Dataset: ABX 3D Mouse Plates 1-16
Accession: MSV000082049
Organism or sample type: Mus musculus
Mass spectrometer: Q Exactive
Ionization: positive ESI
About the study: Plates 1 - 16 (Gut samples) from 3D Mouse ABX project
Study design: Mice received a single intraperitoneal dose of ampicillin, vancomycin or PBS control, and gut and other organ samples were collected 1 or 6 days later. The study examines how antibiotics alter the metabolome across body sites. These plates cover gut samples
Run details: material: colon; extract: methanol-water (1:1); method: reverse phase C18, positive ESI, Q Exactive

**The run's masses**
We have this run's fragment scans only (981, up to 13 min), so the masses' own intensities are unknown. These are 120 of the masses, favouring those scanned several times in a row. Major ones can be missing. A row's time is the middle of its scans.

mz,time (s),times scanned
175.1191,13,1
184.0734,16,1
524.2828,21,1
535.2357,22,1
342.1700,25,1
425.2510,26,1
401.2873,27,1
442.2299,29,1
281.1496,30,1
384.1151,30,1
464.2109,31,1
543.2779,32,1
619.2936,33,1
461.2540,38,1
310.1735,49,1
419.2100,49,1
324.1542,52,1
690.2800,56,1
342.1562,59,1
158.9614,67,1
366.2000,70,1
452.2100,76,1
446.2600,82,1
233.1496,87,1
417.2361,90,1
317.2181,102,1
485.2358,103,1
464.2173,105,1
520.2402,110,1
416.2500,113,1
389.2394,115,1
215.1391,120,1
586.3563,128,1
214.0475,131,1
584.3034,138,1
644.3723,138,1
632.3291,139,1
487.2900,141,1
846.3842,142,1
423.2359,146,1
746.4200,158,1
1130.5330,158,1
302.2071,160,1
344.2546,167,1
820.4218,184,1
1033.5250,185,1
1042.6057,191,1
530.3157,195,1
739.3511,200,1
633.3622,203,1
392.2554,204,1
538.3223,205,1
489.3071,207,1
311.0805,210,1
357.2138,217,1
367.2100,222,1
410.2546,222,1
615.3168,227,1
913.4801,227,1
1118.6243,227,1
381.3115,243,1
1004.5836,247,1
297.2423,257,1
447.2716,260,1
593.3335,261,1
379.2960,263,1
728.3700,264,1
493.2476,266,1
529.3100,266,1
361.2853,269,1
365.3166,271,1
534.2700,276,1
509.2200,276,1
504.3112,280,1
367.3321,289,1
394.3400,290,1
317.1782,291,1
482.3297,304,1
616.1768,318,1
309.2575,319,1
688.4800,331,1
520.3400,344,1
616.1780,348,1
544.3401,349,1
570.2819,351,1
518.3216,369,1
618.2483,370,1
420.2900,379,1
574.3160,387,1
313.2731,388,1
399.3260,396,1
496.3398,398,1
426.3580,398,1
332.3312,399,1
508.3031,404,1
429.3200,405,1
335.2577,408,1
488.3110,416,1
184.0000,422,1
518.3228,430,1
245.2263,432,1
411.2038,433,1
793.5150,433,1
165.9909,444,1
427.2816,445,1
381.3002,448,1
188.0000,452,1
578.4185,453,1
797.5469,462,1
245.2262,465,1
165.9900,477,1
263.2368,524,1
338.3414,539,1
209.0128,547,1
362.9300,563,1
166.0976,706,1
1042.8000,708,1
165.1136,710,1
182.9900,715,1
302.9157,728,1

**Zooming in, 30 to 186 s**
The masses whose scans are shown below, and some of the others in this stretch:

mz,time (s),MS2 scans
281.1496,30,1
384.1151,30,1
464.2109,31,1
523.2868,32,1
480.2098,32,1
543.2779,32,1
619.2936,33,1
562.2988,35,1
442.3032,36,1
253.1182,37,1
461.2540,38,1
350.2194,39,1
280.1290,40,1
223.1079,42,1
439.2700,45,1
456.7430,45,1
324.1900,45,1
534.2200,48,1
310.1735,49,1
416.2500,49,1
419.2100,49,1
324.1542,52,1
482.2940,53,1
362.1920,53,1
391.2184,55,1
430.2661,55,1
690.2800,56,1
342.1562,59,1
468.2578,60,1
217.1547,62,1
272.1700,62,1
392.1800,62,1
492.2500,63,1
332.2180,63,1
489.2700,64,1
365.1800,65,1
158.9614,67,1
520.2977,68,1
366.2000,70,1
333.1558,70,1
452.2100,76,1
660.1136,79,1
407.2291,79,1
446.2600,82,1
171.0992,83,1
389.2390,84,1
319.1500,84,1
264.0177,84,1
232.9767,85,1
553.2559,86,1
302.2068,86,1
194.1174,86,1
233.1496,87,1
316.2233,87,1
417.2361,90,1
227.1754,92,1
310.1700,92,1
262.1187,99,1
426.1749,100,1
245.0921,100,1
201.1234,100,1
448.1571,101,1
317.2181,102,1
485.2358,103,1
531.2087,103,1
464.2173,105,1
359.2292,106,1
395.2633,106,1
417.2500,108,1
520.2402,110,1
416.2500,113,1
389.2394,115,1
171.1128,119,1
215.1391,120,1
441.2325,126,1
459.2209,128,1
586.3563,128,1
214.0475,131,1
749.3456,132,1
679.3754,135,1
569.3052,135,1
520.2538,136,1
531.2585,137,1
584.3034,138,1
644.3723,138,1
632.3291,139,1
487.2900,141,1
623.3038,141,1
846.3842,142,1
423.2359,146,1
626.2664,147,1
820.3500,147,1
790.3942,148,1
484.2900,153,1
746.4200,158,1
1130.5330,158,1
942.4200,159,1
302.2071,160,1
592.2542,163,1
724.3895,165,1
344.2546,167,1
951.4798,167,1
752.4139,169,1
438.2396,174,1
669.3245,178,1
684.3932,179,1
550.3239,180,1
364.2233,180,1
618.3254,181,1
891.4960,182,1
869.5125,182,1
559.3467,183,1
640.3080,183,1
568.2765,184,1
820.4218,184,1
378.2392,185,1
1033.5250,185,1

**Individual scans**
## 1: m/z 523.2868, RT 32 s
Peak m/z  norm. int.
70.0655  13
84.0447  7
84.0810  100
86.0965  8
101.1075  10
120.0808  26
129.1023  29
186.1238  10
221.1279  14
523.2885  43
Best ion formula, uncertain: C24H39N6O7+.
Peaks: m/z 70.0655 C4H8N+; m/z 84.0447 C4H6NO+; m/z 84.0810 C5H10N+; m/z 86.0965 C5H12N+; m/z 101.1075 C5H13N2+; m/z 120.0808 C8H10N+; m/z 129.1023 C6H13N2O+; m/z 186.1238 C8H16N3O2+; m/z 221.1279 C12H17N2O2+; m/z 523.2885 precursor

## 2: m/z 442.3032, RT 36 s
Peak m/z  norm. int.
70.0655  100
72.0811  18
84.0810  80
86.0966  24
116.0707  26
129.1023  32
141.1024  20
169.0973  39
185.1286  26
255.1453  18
Best ion formula, uncertain: C21H40N5O5+. This ion alone may not settle the call.
Peaks: m/z 70.0655 C4H8N+; m/z 72.0811 C4H10N+; m/z 84.0810 C5H10N+; m/z 86.0966 C5H12N+; m/z 116.0707 C5H10NO2+; m/z 129.1023 C6H13N2O+; m/z 141.1024 C7H13N2O+; m/z 169.0973 C8H13N2O2+; m/z 185.1286 C9H17N2O2+; m/z 255.1453 C11H19N4O3+ (C10H21NO2 lost)

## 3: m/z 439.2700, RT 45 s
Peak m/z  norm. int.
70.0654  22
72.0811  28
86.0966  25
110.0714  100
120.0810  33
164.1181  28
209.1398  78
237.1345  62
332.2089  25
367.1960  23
Low-mass fragments fit 164.1181 C9H14N3+, 120.0810 C8H10N+, 110.0714 C5H8N3+, 86.0966 C5H12N+, 72.0811 C4H10N+, 70.0654 C4H8N+. Often a marker: 120.0810 (phenylalanine immonium), 110.0714 (histidine immonium), 86.0966 (leucine or isoleucine immonium); isomers are possible. Candidate ion formulas, none certain: C25H35N4O3+ 0.39. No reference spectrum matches.

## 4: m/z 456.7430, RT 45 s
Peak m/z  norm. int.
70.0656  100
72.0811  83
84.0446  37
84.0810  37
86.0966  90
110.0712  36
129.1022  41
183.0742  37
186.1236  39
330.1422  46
Low-mass fragments fit 129.1022 C6H13N2O+, 110.0712 C5H8N3+, 86.0966 C5H12N+, 84.0810 C5H10N+, 84.0446 C4H6NO+, 72.0811 C4H10N+, 70.0656 C4H8N+. Often a marker: 110.0712 (histidine immonium), 86.0966 (leucine or isoleucine immonium), 84.0810 (lysine or pipecolate immonium); isomers are possible. Formula: undetermined. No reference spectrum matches.

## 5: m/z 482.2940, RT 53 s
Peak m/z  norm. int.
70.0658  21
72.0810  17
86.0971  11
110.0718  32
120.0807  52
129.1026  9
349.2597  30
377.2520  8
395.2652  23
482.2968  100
C21H41N5NaO6+; most likely C21H41N5O6 as [M+Na]+. No structure assigned. Likely class: Polypeptides. This ion alone may not settle the call.
Peaks: m/z 70.0658 C4H8N+; m/z 72.0810 C4H10N+; m/z 86.0971 C5H12N+; m/z 110.0718 C5H8N3+; m/z 120.0807 C8H10N+; m/z 129.1026 C6H13N2O+; m/z 377.2520 C18H34N4NaO3+ (C3H7NO3 lost); m/z 395.2652 C20H35N4O4+; m/z 482.2968 precursor

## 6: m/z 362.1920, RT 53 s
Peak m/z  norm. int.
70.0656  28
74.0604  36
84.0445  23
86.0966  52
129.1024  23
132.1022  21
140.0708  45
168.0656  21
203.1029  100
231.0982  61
C15H28N3O7+; most likely C15H27N3O7 as [M+H]+. No structure assigned.
Ranked candidates for C15H27N3O7 [M+H]+: Thr-Glu-Leu, CC(C)CC(NC(=O)C(CCC(=O)O)NC(=O)C(N)C(C)O)C(=O)O 25%; Thr-Glu-Ile, CCC(C)C(NC(=O)C(CCC(=O)O)NC(=O)C(N)C(C)O)C(=O)O 9%; other 66%
Peaks: m/z 70.0656 C4H8N+; m/z 74.0604 C3H8NO+; m/z 84.0445 C4H6NO+; m/z 86.0966 C5H12N+; m/z 129.1024 C6H13N2O+; m/z 132.1022 C6H14NO2+; m/z 140.0708 C7H10NO2+; m/z 168.0656 C8H10NO3+ (C7H18N2O4 lost); m/z 203.1029 C8H15N2O4+ (C7H13NO3 lost); m/z 231.0982 C9H15N2O5+ (C6H13NO2 lost)

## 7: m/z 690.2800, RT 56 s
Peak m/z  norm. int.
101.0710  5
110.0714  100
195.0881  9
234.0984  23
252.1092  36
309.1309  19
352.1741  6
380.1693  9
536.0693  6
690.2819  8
Best ion formula, uncertain: C29H40N9O11+.
Peaks: m/z 101.0710 C4H9N2O+; m/z 110.0714 C5H8N3+; m/z 195.0881 C8H11N4O2+; m/z 352.1741 C14H22N7O4+; m/z 690.2819 precursor

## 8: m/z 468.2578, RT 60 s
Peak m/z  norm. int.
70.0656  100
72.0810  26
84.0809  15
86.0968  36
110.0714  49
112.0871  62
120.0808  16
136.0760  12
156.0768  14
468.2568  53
Low-mass fragments fit 156.0768 C6H10N3O2+, 136.0760 C8H10NO+, 120.0808 C8H10N+, 112.0871 C5H10N3+, 110.0714 C5H8N3+, 86.0968 C5H12N+, 84.0809 C5H10N+, 72.0810 C4H10N+, 70.0656 C4H8N+. Often a marker: 120.0808 (phenylalanine immonium), 110.0714 (histidine immonium), 86.0968 (leucine or isoleucine immonium); isomers are possible. Formula: undetermined. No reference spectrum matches.

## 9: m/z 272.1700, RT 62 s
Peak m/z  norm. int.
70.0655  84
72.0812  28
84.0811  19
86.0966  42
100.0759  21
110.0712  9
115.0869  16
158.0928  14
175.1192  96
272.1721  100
Low-mass fragments fit 115.0869 C5H11N2O+, 110.0712 C5H8N3+, 100.0759 C5H10NO+, 86.0966 C5H12N+, 84.0811 C5H10N+, 72.0812 C4H10N+, 70.0655 C4H8N+. Often a marker: 86.0966 (leucine or isoleucine immonium), 84.0811 (lysine or pipecolate immonium), 70.0655 (proline immonium); isomers are possible. Formula: undetermined. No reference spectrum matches.

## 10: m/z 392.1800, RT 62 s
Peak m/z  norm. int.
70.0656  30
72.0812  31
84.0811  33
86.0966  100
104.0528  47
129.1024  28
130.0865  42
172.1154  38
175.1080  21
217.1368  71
Best ion formula, uncertain: C17H27N3NaO6+. This ion alone may not settle the call.
Peaks: m/z 70.0656 C4H8N+; m/z 72.0812 C4H10N+; m/z 84.0811 C5H10N+; m/z 86.0966 C5H12N+; m/z 129.1024 C6H13N2O+; m/z 130.0865 C6H12NO2+; m/z 175.1080 C7H15N2O3+

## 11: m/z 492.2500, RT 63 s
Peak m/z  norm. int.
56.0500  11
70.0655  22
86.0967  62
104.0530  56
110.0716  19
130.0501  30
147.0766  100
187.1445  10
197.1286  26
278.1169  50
C20H38N5O7S+; most likely C20H37N5O7S as [M+H]+. No structure assigned.
Peaks: m/z 56.0500 C3H6N+; m/z 70.0655 C4H8N+; m/z 86.0967 C5H12N+; m/z 104.0530 C4H10NS+; m/z 110.0716 C5H8N3+; m/z 130.0501 C5H8NO3+; m/z 147.0766 C5H11N2O3+; m/z 187.1445 C9H19N2O2+; m/z 197.1286 C10H17N2O2+; m/z 278.1169 C10H20N3O4S+

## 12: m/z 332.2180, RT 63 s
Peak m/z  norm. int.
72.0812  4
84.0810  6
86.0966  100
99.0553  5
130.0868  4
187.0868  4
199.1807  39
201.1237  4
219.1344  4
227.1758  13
C15H30N3O5+; most likely C15H29N3O5 as [M+H]+. No structure assigned.
Ranked candidates for C15H29N3O5 [M+H]+: Ile-Ile-Ser, CCC(C)C(N)C(=O)NC(C(=O)NC(CO)C(=O)O)C(C)CC 9%; Ile-Leu-Ser, CCC(C)C(N)C(=O)NC(CC(C)C)C(=O)NC(CO)C(=O)O 8%; Leu-Ile-Ser, CCC(C)C(NC(=O)C(N)CC(C)C)C(=O)NC(CO)C(=O)O 7%; Leu-Leu-Ser, CC(C)CC(N)C(=O)NC(CC(C)C)C(=O)NC(CO)C(=O)O 5%; other 71%
Peaks: m/z 84.0810 C5H10N+; m/z 86.0966 C5H12N+; m/z 99.0553 C4H7N2O+; m/z 130.0868 C6H12NO2+; m/z 199.1807 C11H23N2O+ (C4H7NO4 lost); m/z 219.1344 C9H19N2O4+ (C6H11NO lost); m/z 227.1758 C12H23N2O2+ (C3H7NO3 lost)

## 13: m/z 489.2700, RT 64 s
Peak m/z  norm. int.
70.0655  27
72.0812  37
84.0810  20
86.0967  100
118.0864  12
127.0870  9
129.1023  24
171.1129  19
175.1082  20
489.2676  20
Low-mass fragments fit 171.1129 C8H15N2O2+, 129.1023 C6H13N2O+, 127.0870 C6H11N2O+, 118.0864 C5H12NO2+, 86.0967 C5H12N+, 84.0810 C5H10N+, 72.0812 C4H10N+, 70.0655 C4H8N+. Often a marker: 84.0810 (lysine or pipecolate immonium), 70.0655 (proline immonium); isomers are possible. Candidate ion formulas, none certain: C25H37N4O6+ 0.08. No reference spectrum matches.

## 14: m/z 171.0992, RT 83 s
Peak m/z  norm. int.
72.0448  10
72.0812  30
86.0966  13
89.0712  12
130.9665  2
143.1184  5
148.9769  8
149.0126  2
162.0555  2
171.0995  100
Formula: undetermined. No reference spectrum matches.

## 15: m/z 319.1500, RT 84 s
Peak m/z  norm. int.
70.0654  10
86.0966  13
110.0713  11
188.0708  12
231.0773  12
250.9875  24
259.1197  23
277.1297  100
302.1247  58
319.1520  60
Best ion formula, uncertain: C14H19N6O3+. This scan alone may not settle the call.
Peaks: m/z 70.0654 C4H8N+; m/z 86.0966 C5H12N+; m/z 110.0713 C5H8N3+; m/z 188.0708 C11H10NO2+ (C3H9N5O lost); m/z 231.0773 C12H11N2O3+ (C2H8N4 lost); m/z 259.1197 C13H15N4O2+ (CH4N2O lost); m/z 277.1297 C13H17N4O3+ (CH2N2 lost); m/z 302.1247 C14H16N5O3+ (NH3 lost); m/z 319.1520 precursor

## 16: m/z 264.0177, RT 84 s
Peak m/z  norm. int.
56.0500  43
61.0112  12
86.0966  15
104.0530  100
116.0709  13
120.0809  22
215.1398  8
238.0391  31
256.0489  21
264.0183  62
Low-mass fragments fit 56.0500 C3H6N+. Formula: undetermined. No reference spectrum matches.

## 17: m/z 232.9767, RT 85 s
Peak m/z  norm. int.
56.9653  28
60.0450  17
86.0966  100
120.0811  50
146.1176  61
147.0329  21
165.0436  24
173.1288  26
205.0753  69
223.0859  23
Formula: undetermined. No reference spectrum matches.

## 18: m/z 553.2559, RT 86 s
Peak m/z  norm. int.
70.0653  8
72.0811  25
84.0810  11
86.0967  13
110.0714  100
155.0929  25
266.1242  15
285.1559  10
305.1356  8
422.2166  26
Best ion formula, uncertain: C23H37N8O6S+.
Peaks: m/z 70.0653 C4H8N+; m/z 72.0811 C4H10N+; m/z 84.0810 C5H10N+; m/z 86.0967 C5H12N+; m/z 110.0714 C5H8N3+; m/z 155.0929 C6H11N4O+; m/z 266.1242 C11H16N5O3+; m/z 285.1559 C12H21N4O4+

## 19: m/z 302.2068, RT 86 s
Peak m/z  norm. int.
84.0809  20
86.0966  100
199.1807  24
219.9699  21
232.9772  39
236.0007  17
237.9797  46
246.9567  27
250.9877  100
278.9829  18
Composition C14H28N3O4+; not identified further. This scan alone may not settle the call. Some main peaks are unassigned, so the spectrum may be mixed.

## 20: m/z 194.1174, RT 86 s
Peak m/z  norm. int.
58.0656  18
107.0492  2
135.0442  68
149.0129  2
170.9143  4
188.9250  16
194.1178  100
Tentatively (4-carboxyphenyl)methyl-trimethylazanium, C[N+](C)(C)Cc1ccc(C(=O)O)cc1 or a related isomer (C11H16NO2, [M]+).
Ranked candidates for C11H16NO2 [M]+: (4-carboxyphenyl)methyl-trimethylazanium, C[N+](C)(C)Cc1ccc(C(=O)O)cc1 43%; (3-carboxyphenyl)methyl-trimethylazanium, C[N+](C)(C)Cc1cccc(C(=O)O)c1 3%; other 54%
Peaks: m/z 58.0656 C3H8N+ (C8H8O2 lost); m/z 135.0442 C8H7O2+ (C3H9N lost); m/z 194.1178 precursor

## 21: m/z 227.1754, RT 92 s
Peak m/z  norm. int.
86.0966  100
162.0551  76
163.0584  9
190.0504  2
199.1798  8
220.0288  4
Best ion formula, uncertain: C12H23N2O2+.
Ranked candidates: Cyclo(L-leucyl-leucyl), CC(C)CC1NC(=O)C(CC(C)C)NC1=O as [M+H]+ 7%; Leucylleucine, CC(C)CC(N)C(=O)NC(CC(C)C)C(=O)O as [M+H-H2O]+ 5%; other 88%
Peaks: m/z 86.0966 C5H12N+ (C7H11NO2 lost); m/z 199.1798 C11H23N2O+ (CO lost)

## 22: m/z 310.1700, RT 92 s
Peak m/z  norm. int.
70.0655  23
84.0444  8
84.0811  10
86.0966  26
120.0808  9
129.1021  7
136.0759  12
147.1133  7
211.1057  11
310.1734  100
Low-mass fragments fit 136.0759 C8H10NO+, 120.0808 C8H10N+, 86.0966 C5H12N+, 84.0811 C5H10N+, 84.0444 C4H6NO+, 70.0655 C4H8N+. Often a marker: 136.0759 (tyrosine immonium), 120.0808 (phenylalanine immonium), 86.0966 (leucine or isoleucine immonium); isomers are possible. Formula: undetermined. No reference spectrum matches.

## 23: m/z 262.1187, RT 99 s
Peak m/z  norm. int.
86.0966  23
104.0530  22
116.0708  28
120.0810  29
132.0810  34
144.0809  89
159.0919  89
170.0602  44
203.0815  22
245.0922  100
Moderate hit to Trp-gly, NC(Cc1c[nH]c2ccccc12)C(=O)NCC(=O)O; C13H15N3O3 as [M+H]+. The formula is firmer than the structure.
Peaks: m/z 132.0810 C9H10N+ (C4H6N2O3 lost); m/z 144.0809 C10H10N+ (C3H6N2O3 lost); m/z 159.0919 C10H11N2+ (C3H5NO3 lost); m/z 170.0602 C11H8NO+ (C2H8N2O2 lost); m/z 203.0815 C11H11N2O2+ (C2H5NO lost); m/z 245.0922 C13H13N2O3+ (NH3 lost)

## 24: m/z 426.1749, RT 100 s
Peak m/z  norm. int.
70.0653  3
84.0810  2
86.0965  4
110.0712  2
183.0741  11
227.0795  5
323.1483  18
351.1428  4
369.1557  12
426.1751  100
C19H25N5NaO5+; most likely C19H25N5O5 as [M+Na]+. No structure assigned.
Ranked candidates for C19H25N5O5 [M+Na]+: CC(N)C(=O)NC(C)C(=O)NC(Cc1c[nH]c2ccccc12)C(=O)NCC(=O)O (in silico) 21%; other 79%
Peaks: m/z 70.0653 C4H8N+; m/z 84.0810 C5H10N+; m/z 86.0965 C5H12N+; m/z 110.0712 C5H8N3+; m/z 183.0741 C6H12N2NaO3+; m/z 227.0795 C11H12N2NaO2+ (C8H13N3O3 lost); m/z 323.1483 C16H20N4NaO2+ (C3H5NO3 lost); m/z 351.1428 C17H20N4NaO3+ (C2H5NO2 lost); m/z 369.1557 C19H21N4O4+; m/z 426.1751 precursor

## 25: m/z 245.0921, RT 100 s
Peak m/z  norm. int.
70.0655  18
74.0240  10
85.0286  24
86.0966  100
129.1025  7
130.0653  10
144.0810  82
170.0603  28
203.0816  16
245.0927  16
Elutes with scan 23, and together they fit one molecule, C13H15N3O3, as [M+H]+ there and [M+H-NH3]+ here. That would make the ion C13H13N2O3+.
Peaks: m/z 70.0655 C4H8N+ (C9H5NO3 lost); m/z 74.0240 C2H4NO2+ (C11H9NO lost); m/z 85.0286 C4H5O2+ (C9H8N2O lost); m/z 130.0653 C9H8N+ (C4H5NO3 lost); m/z 144.0810 C10H10N+ (C3H3NO3 lost); m/z 170.0603 C11H8NO+ (C2H5NO2 lost); m/z 203.0816 C11H11N2O2+ (C2H2O lost); m/z 245.0927 precursor

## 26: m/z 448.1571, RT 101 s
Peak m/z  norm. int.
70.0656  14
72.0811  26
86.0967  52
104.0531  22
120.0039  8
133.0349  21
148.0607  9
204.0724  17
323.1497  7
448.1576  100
Comes out with scan 24, and together they fit one molecule, C19H25N5O5, as [M+Na]+ there and [M+2Na-H]+ here. Going by this scan only: Low-mass fragments fit 148.0607 C5H10NO4+, 86.0967 C5H12N+, 72.0811 C4H10N+, 70.0656 C4H8N+. Often a marker: 86.0967 (leucine or isoleucine immonium), 70.0656 (proline immonium); isomers are possible. Candidate ion formulas, none certain: C18H30N3O6S2+ 0.22. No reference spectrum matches.

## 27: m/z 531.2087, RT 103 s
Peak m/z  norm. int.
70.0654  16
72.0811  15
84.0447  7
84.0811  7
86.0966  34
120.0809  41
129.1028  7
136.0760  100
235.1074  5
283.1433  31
C25H31N4O9+; most likely C25H30N4O9 as [M+H]+. No structure assigned. This scan alone may not settle the call.
Ranked candidates for C25H30N4O9 [M+H]+: NC(Cc1ccc(O)cc1)C(=O)NC(CCC(=O)O)C(=O)NCC(=O)NC(Cc1ccc(O)cc1)C(=O)O (in silico) 17%; other 83%
Peaks: m/z 70.0654 C4H8N+; m/z 72.0811 C4H10N+; m/z 84.0447 C4H6NO+; m/z 84.0811 C5H10N+; m/z 86.0966 C5H12N+; m/z 120.0809 C8H10N+; m/z 129.1028 C6H13N2O+; m/z 136.0760 C8H10NO+; m/z 235.1074 C12H15N2O3+; m/z 283.1433 C17H19N2O2+

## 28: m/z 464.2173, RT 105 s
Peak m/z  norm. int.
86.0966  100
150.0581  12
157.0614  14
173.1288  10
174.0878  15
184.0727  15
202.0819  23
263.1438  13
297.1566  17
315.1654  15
C18H34N5O7S+; most likely C18H33N5O7S as [M+H]+. No structure assigned.
Ranked candidates for C18H33N5O7S [M+H]+: CCC(C)C(NC(=O)C(CO)NC(=O)C(N)CC(N)=O)C(=O)NC(CCSC)C(=O)O (in silico) 10%; CSCCC(NC(=O)C(CC(C)C)NC(=O)C(CO)NC(=O)C(N)CC(N)=O)C(=O)O (in silico) 6%; other 84%
Peaks: m/z 86.0966 C5H12N+; m/z 150.0581 C5H12NO2S+; m/z 157.0614 C6H9N2O3+; m/z 173.1288 C8H17N2O2+; m/z 174.0878 C6H12N3O3+; m/z 202.0819 C7H12N3O4+; m/z 263.1438 C11H23N2O3S+; m/z 297.1566 C13H21N4O4+ (C5H13NO3S lost)

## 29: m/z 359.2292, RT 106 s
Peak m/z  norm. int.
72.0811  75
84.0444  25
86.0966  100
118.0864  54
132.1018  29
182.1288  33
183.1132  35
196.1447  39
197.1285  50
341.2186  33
Tentatively Gln-Val-Leu, CC(C)CC(NC(=O)C(NC(=O)C(N)CCC(N)=O)C(C)C)C(=O)O or a related isomer (C16H30N4O5, [M+H]+).
Ranked candidates for C16H30N4O5 [M+H]+: Gln-Val-Leu, CC(C)CC(NC(=O)C(NC(=O)C(N)CCC(N)=O)C(C)C)C(=O)O 17%; Gln-Val-Ile, CCC(C)C(NC(=O)C(NC(=O)C(N)CCC(N)=O)C(C)C)C(=O)O 10%; Gln-Leu-Val, CC(C)CC(NC(=O)C(N)CCC(N)=O)C(=O)NC(C(=O)O)C(C)C 5%; other 68%
Peaks: m/z 72.0811 C4H10N+; m/z 84.0444 C4H6NO+; m/z 86.0966 C5H12N+; m/z 118.0864 C5H12NO2+; m/z 132.1018 C6H14NO2+; m/z 182.1288 C9H16N3O+ (C7H15NO4 lost); m/z 183.1132 C9H15N2O2+ (C7H16N2O3 lost); m/z 196.1447 C10H18N3O+ (C6H13NO4 lost); m/z 197.1285 C10H17N2O2+ (C6H14N2O3 lost); m/z 341.2186 C16H29N4O4+ (H2O lost)

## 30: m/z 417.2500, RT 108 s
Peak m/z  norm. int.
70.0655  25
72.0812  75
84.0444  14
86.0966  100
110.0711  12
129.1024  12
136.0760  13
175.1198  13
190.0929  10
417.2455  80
Low-mass fragments fit 136.0760 C8H10NO+, 129.1024 C6H13N2O+, 110.0711 C5H8N3+, 86.0966 C5H12N+, 84.0444 C4H6NO+, 72.0812 C4H10N+, 70.0655 C4H8N+. Often a marker: 86.0966 (leucine or isoleucine immonium), 70.0655 (proline immonium); isomers are possible. Candidate ion formulas, none certain: C22H33N4O4+ 0.23. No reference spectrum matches.

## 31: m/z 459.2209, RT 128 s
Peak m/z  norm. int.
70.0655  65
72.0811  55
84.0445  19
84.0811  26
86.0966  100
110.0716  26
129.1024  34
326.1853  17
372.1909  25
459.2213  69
C21H32N4NaO6+; most likely C21H32N4O6 as [M+Na]+. No structure assigned. This ion alone may not settle the call.
Peaks: m/z 70.0655 C4H8N+; m/z 72.0811 C4H10N+; m/z 84.0445 C4H6NO+; m/z 84.0811 C5H10N+; m/z 86.0966 C5H12N+; m/z 110.0716 C5H8N3+; m/z 129.1024 C6H13N2O+; m/z 326.1853 C17H25N3NaO2+ (C4H7NO4 lost); m/z 459.2213 precursor

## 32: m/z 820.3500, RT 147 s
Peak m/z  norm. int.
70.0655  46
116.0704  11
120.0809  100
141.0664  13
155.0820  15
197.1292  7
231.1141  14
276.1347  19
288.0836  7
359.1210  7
Low-mass fragments fit 155.0820 C7H11N2O2+, 141.0664 C6H9N2O2+, 120.0809 C8H10N+, 116.0704 C5H10NO2+, 70.0655 C4H8N+. Often a marker: 120.0809 (phenylalanine immonium), 70.0655 (proline immonium); isomers are possible. Formula: undetermined. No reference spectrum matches.

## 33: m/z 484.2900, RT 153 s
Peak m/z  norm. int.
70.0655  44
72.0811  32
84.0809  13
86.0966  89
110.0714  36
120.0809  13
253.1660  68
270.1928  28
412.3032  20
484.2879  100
Low-mass fragments fit 120.0809 C8H10N+, 110.0714 C5H8N3+, 86.0966 C5H12N+, 84.0809 C5H10N+, 72.0811 C4H10N+, 70.0655 C4H8N+. Often a marker: 110.0714 (histidine immonium), 86.0966 (leucine or isoleucine immonium), 70.0655 (proline immonium); isomers are possible. Formula: undetermined. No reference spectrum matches.

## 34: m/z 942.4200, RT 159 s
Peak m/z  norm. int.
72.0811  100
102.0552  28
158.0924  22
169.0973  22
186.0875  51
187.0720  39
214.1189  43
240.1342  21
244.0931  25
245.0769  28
Low-mass fragments fit 169.0973 C8H13N2O2+, 158.0924 C6H12N3O2+, 102.0552 C4H8NO2+, 72.0811 C4H10N+. Formula: undetermined. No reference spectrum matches.

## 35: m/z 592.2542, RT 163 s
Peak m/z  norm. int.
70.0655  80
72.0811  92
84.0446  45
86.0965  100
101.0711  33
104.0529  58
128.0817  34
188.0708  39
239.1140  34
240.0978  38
Best ion formula, uncertain: C26H38N7O7S+. This ion alone may not settle the call.
Peaks: m/z 70.0655 C4H8N+; m/z 72.0811 C4H10N+; m/z 84.0446 C4H6NO+; m/z 86.0965 C5H12N+; m/z 101.0711 C4H9N2O+; m/z 104.0529 C4H10NS+; m/z 128.0817 C5H10N3O+; m/z 239.1140 C10H15N4O3+; m/z 240.0978 C10H14N3O4+

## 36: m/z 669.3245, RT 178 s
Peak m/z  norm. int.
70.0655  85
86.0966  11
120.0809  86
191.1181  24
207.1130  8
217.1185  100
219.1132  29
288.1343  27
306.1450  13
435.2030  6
C33H45N6O9+; most likely C33H44N6O9 as [M+H]+. No structure assigned.
Ranked candidates for C33H44N6O9 [M+H]+: CC(NC(=O)C(N)Cc1ccccc1)C(=O)NC(CO)C(=O)NC(Cc1ccccc1)C(=O)N1CCCC1C(=O)NC(C(=O)O)C(C)O (in silico) 17%; other 83%
Peaks: m/z 70.0655 C4H8N+; m/z 86.0966 C5H12N+; m/z 120.0809 C8H10N+; m/z 191.1181 C11H15N2O+; m/z 207.1130 C11H15N2O2+; m/z 217.1185 C9H17N2O4+; m/z 219.1132 C12H15N2O2+; m/z 288.1343 C15H18N3O3+; m/z 306.1450 C15H20N3O4+

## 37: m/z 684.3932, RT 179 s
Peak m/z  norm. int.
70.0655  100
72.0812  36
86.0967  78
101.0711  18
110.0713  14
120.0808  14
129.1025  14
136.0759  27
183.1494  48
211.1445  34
C31H54N7O10+; most likely C31H53N7O10 as [M+H]+. No structure assigned.
Peaks: m/z 70.0655 C4H8N+; m/z 72.0812 C4H10N+; m/z 86.0967 C5H12N+; m/z 101.0711 C4H9N2O+; m/z 110.0713 C5H8N3+; m/z 120.0808 C8H10N+; m/z 129.1025 C6H13N2O+; m/z 136.0759 C8H10NO+; m/z 183.1494 C10H19N2O+; m/z 211.1445 C11H19N2O2+

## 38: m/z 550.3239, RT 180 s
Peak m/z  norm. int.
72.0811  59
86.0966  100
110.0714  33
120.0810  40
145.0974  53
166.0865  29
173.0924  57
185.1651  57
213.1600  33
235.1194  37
C27H44N5O7+; most likely C27H43N5O7 as [M+H]+. No structure assigned.
Peaks: m/z 72.0811 C4H10N+; m/z 86.0966 C5H12N+; m/z 110.0714 C5H8N3+; m/z 120.0810 C8H10N+; m/z 145.0974 C6H13N2O2+; m/z 166.0865 C9H12NO2+; m/z 173.0924 C7H13N2O3+; m/z 185.1651 C10H21N2O+; m/z 213.1600 C11H21N2O2+; m/z 235.1194 C11H15N4O2+

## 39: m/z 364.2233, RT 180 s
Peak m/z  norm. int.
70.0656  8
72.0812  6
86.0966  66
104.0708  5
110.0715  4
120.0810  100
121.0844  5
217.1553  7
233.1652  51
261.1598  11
C19H30N3O4+; most likely C19H29N3O4 as [M+H]+. No structure assigned.
Peaks: m/z 70.0656 C4H8N+; m/z 72.0812 C4H10N+; m/z 86.0966 C5H12N+; m/z 104.0708 C4H10NO2+; m/z 120.0810 C8H10N+; m/z 217.1553 C10H21N2O3+ (C9H9NO lost); m/z 233.1652 C14H21N2O+ (C5H9NO3 lost); m/z 261.1598 C15H21N2O2+ (C4H9NO2 lost)

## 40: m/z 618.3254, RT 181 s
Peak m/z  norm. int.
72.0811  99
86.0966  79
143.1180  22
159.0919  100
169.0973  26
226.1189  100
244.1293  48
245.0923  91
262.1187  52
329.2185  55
C29H44N7O8+; most likely C29H43N7O8 as [M+H]+. No structure assigned.
Peaks: m/z 72.0811 C4H10N+; m/z 86.0966 C5H12N+; m/z 143.1180 C7H15N2O+; m/z 159.0919 C10H11N2+; m/z 169.0973 C8H13N2O2+; m/z 226.1189 C10H16N3O3+; m/z 244.1293 C10H18N3O4+; m/z 245.0923 C13H13N2O3+; m/z 262.1187 C13H16N3O3+; m/z 329.2185 C15H29N4O4+

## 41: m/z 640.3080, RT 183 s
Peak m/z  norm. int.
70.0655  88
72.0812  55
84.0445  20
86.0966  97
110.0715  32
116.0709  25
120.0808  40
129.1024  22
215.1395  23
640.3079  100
Elutes with scan 40, and the two masses fit one molecule, C29H43N7O8, as [M+H]+ there and [M+Na]+ here. That would make the ion C29H43N7NaO8+.
Peaks: m/z 70.0655 C4H8N+; m/z 72.0812 C4H10N+; m/z 84.0445 C4H6NO+; m/z 86.0966 C5H12N+; m/z 110.0715 C5H8N3+; m/z 116.0709 C5H10NO2+; m/z 120.0808 C8H10N+; m/z 129.1024 C6H13N2O+; m/z 215.1395 C10H19N2O3+; m/z 640.3079 precursor

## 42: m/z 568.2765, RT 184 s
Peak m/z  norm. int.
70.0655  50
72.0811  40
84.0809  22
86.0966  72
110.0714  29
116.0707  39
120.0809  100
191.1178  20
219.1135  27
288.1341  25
Low-mass fragments fit 120.0809 C8H10N+, 116.0707 C5H10NO2+, 110.0714 C5H8N3+, 86.0966 C5H12N+, 84.0809 C5H10N+, 72.0811 C4H10N+, 70.0655 C4H8N+. Often a marker: 120.0809 (phenylalanine immonium), 110.0714 (histidine immonium), 86.0966 (leucine or isoleucine immonium); isomers are possible. Candidate ion formulas, none certain: C29H38N5O7+ 0.09. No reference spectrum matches.

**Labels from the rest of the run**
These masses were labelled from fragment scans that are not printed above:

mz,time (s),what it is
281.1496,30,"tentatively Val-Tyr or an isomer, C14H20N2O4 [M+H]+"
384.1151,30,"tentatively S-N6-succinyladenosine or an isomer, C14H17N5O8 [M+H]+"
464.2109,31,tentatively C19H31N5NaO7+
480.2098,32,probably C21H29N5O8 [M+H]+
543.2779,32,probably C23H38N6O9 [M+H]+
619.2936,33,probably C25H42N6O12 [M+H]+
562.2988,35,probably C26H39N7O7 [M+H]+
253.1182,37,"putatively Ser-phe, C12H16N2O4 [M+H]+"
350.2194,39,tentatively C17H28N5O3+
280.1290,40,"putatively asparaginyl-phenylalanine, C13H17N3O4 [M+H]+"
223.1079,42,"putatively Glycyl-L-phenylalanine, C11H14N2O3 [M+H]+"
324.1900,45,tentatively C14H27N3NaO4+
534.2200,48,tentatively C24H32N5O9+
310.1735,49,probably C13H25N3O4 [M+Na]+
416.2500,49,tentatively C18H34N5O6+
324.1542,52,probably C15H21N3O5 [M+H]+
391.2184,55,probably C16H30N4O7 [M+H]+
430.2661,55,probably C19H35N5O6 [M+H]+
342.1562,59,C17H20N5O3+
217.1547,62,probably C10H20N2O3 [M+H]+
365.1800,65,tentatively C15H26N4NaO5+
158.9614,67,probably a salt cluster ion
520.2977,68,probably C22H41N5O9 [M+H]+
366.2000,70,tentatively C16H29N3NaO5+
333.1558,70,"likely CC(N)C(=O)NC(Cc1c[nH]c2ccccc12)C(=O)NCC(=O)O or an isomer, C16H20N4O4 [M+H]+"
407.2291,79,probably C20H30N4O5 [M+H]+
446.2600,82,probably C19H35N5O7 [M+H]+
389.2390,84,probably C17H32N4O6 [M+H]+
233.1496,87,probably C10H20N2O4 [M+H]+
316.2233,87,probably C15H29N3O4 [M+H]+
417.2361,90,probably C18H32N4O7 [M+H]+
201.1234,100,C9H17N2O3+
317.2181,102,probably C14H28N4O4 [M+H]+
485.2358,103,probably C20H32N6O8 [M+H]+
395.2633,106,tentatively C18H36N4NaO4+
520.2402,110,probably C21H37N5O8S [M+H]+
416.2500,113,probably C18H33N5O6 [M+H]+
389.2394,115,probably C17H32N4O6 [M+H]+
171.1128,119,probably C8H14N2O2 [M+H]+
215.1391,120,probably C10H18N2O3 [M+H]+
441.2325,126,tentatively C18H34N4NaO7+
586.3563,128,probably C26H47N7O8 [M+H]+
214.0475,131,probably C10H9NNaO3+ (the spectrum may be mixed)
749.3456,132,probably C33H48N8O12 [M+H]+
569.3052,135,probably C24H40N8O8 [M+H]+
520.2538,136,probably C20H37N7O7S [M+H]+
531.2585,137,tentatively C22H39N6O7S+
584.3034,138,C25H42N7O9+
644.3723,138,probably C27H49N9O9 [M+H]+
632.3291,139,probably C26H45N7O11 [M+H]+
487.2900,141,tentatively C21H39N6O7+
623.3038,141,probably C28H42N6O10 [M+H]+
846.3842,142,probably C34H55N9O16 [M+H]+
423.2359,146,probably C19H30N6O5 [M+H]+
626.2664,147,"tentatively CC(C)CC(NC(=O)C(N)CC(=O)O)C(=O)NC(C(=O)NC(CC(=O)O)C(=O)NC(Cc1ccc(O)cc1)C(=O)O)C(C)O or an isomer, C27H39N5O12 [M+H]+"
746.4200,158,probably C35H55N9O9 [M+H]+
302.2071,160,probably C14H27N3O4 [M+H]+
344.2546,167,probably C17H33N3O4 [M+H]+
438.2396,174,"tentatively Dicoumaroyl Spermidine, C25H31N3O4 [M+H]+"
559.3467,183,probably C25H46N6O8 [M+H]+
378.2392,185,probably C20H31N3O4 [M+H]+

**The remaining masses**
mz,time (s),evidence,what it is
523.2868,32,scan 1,tentatively C24H39N6O7+
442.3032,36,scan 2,tentatively C21H40N5O5+
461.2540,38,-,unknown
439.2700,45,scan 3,unknown
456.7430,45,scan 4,unknown
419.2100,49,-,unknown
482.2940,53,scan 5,probably C21H41N5O6 [M+Na]+
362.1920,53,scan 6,probably C15H27N3O7 [M+H]+
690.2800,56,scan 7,tentatively C29H40N9O11+
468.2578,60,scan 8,unknown
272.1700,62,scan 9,unknown
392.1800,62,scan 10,tentatively C17H27N3NaO6+
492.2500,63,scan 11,probably C20H37N5O7S [M+H]+
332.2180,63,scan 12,probably C15H29N3O5 [M+H]+
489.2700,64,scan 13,unknown
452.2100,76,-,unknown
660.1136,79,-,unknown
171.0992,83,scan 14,unknown
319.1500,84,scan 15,tentatively C14H19N6O3+
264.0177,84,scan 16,unknown
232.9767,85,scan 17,unknown
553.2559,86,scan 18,tentatively C23H37N8O6S+
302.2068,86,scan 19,probably C14H28N3O4+ (the spectrum may be mixed)
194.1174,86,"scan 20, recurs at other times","tentatively (4-carboxyphenyl)methyl-trimethylazanium or an isomer, C11H16NO2 [M]+, usually a lab contaminant (perhaps background, or a peak's tail)"
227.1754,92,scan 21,tentatively C12H23N2O2+
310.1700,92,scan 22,unknown
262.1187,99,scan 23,"tentatively Trp-gly or an isomer, C13H15N3O3 [M+H]+"
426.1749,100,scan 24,probably C19H25N5O5 [M+Na]+
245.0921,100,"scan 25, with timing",probably [M+H-NH3]+ of the molecule that gives 262.1187 (tentatively Trp-gly or an isomer)
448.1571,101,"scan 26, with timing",probably [M+2Na-H]+ of the molecule that gives 426.1749 (C19H25N5O5)
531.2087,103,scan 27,probably C25H30N4O9 [M+H]+
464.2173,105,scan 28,probably C18H33N5O7S [M+H]+
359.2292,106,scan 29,"tentatively Gln-Val-Leu or an isomer, C16H30N4O5 [M+H]+"
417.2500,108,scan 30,unknown
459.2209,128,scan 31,probably C21H32N4O6 [M+Na]+
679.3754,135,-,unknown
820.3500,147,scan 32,unknown
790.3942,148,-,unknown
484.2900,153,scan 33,unknown
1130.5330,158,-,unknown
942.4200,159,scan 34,unknown
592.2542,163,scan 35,tentatively C26H38N7O7S+
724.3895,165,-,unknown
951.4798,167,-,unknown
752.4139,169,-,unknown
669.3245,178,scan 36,probably C33H44N6O9 [M+H]+
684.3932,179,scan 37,probably C31H53N7O10 [M+H]+
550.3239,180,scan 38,probably C27H43N5O7 [M+H]+
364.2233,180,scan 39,probably C19H29N3O4 [M+H]+
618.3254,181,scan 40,probably C29H43N7O8 [M+H]+
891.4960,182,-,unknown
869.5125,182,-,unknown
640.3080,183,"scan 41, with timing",probably [M+Na]+ of the molecule that gives 618.3254 (C29H43N7O8)
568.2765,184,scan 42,unknown
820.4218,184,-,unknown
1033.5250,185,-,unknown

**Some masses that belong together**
- At 99 s, 2 masses probably come from one molecule, tentatively Trp-gly or an isomer (C13H15N3O3): 262.1187 [M+H]+ and 245.0921 [M+H-NH3]+.
- At 100 s, 2 masses probably come from one molecule, C19H25N5O5: 426.1749 [M+Na]+ and 448.1571 [M+2Na-H]+.
- At 181 s, 2 masses probably come from one molecule, C29H43N7O8: 618.3254 [M+H]+ and 640.3080 [M+Na]+.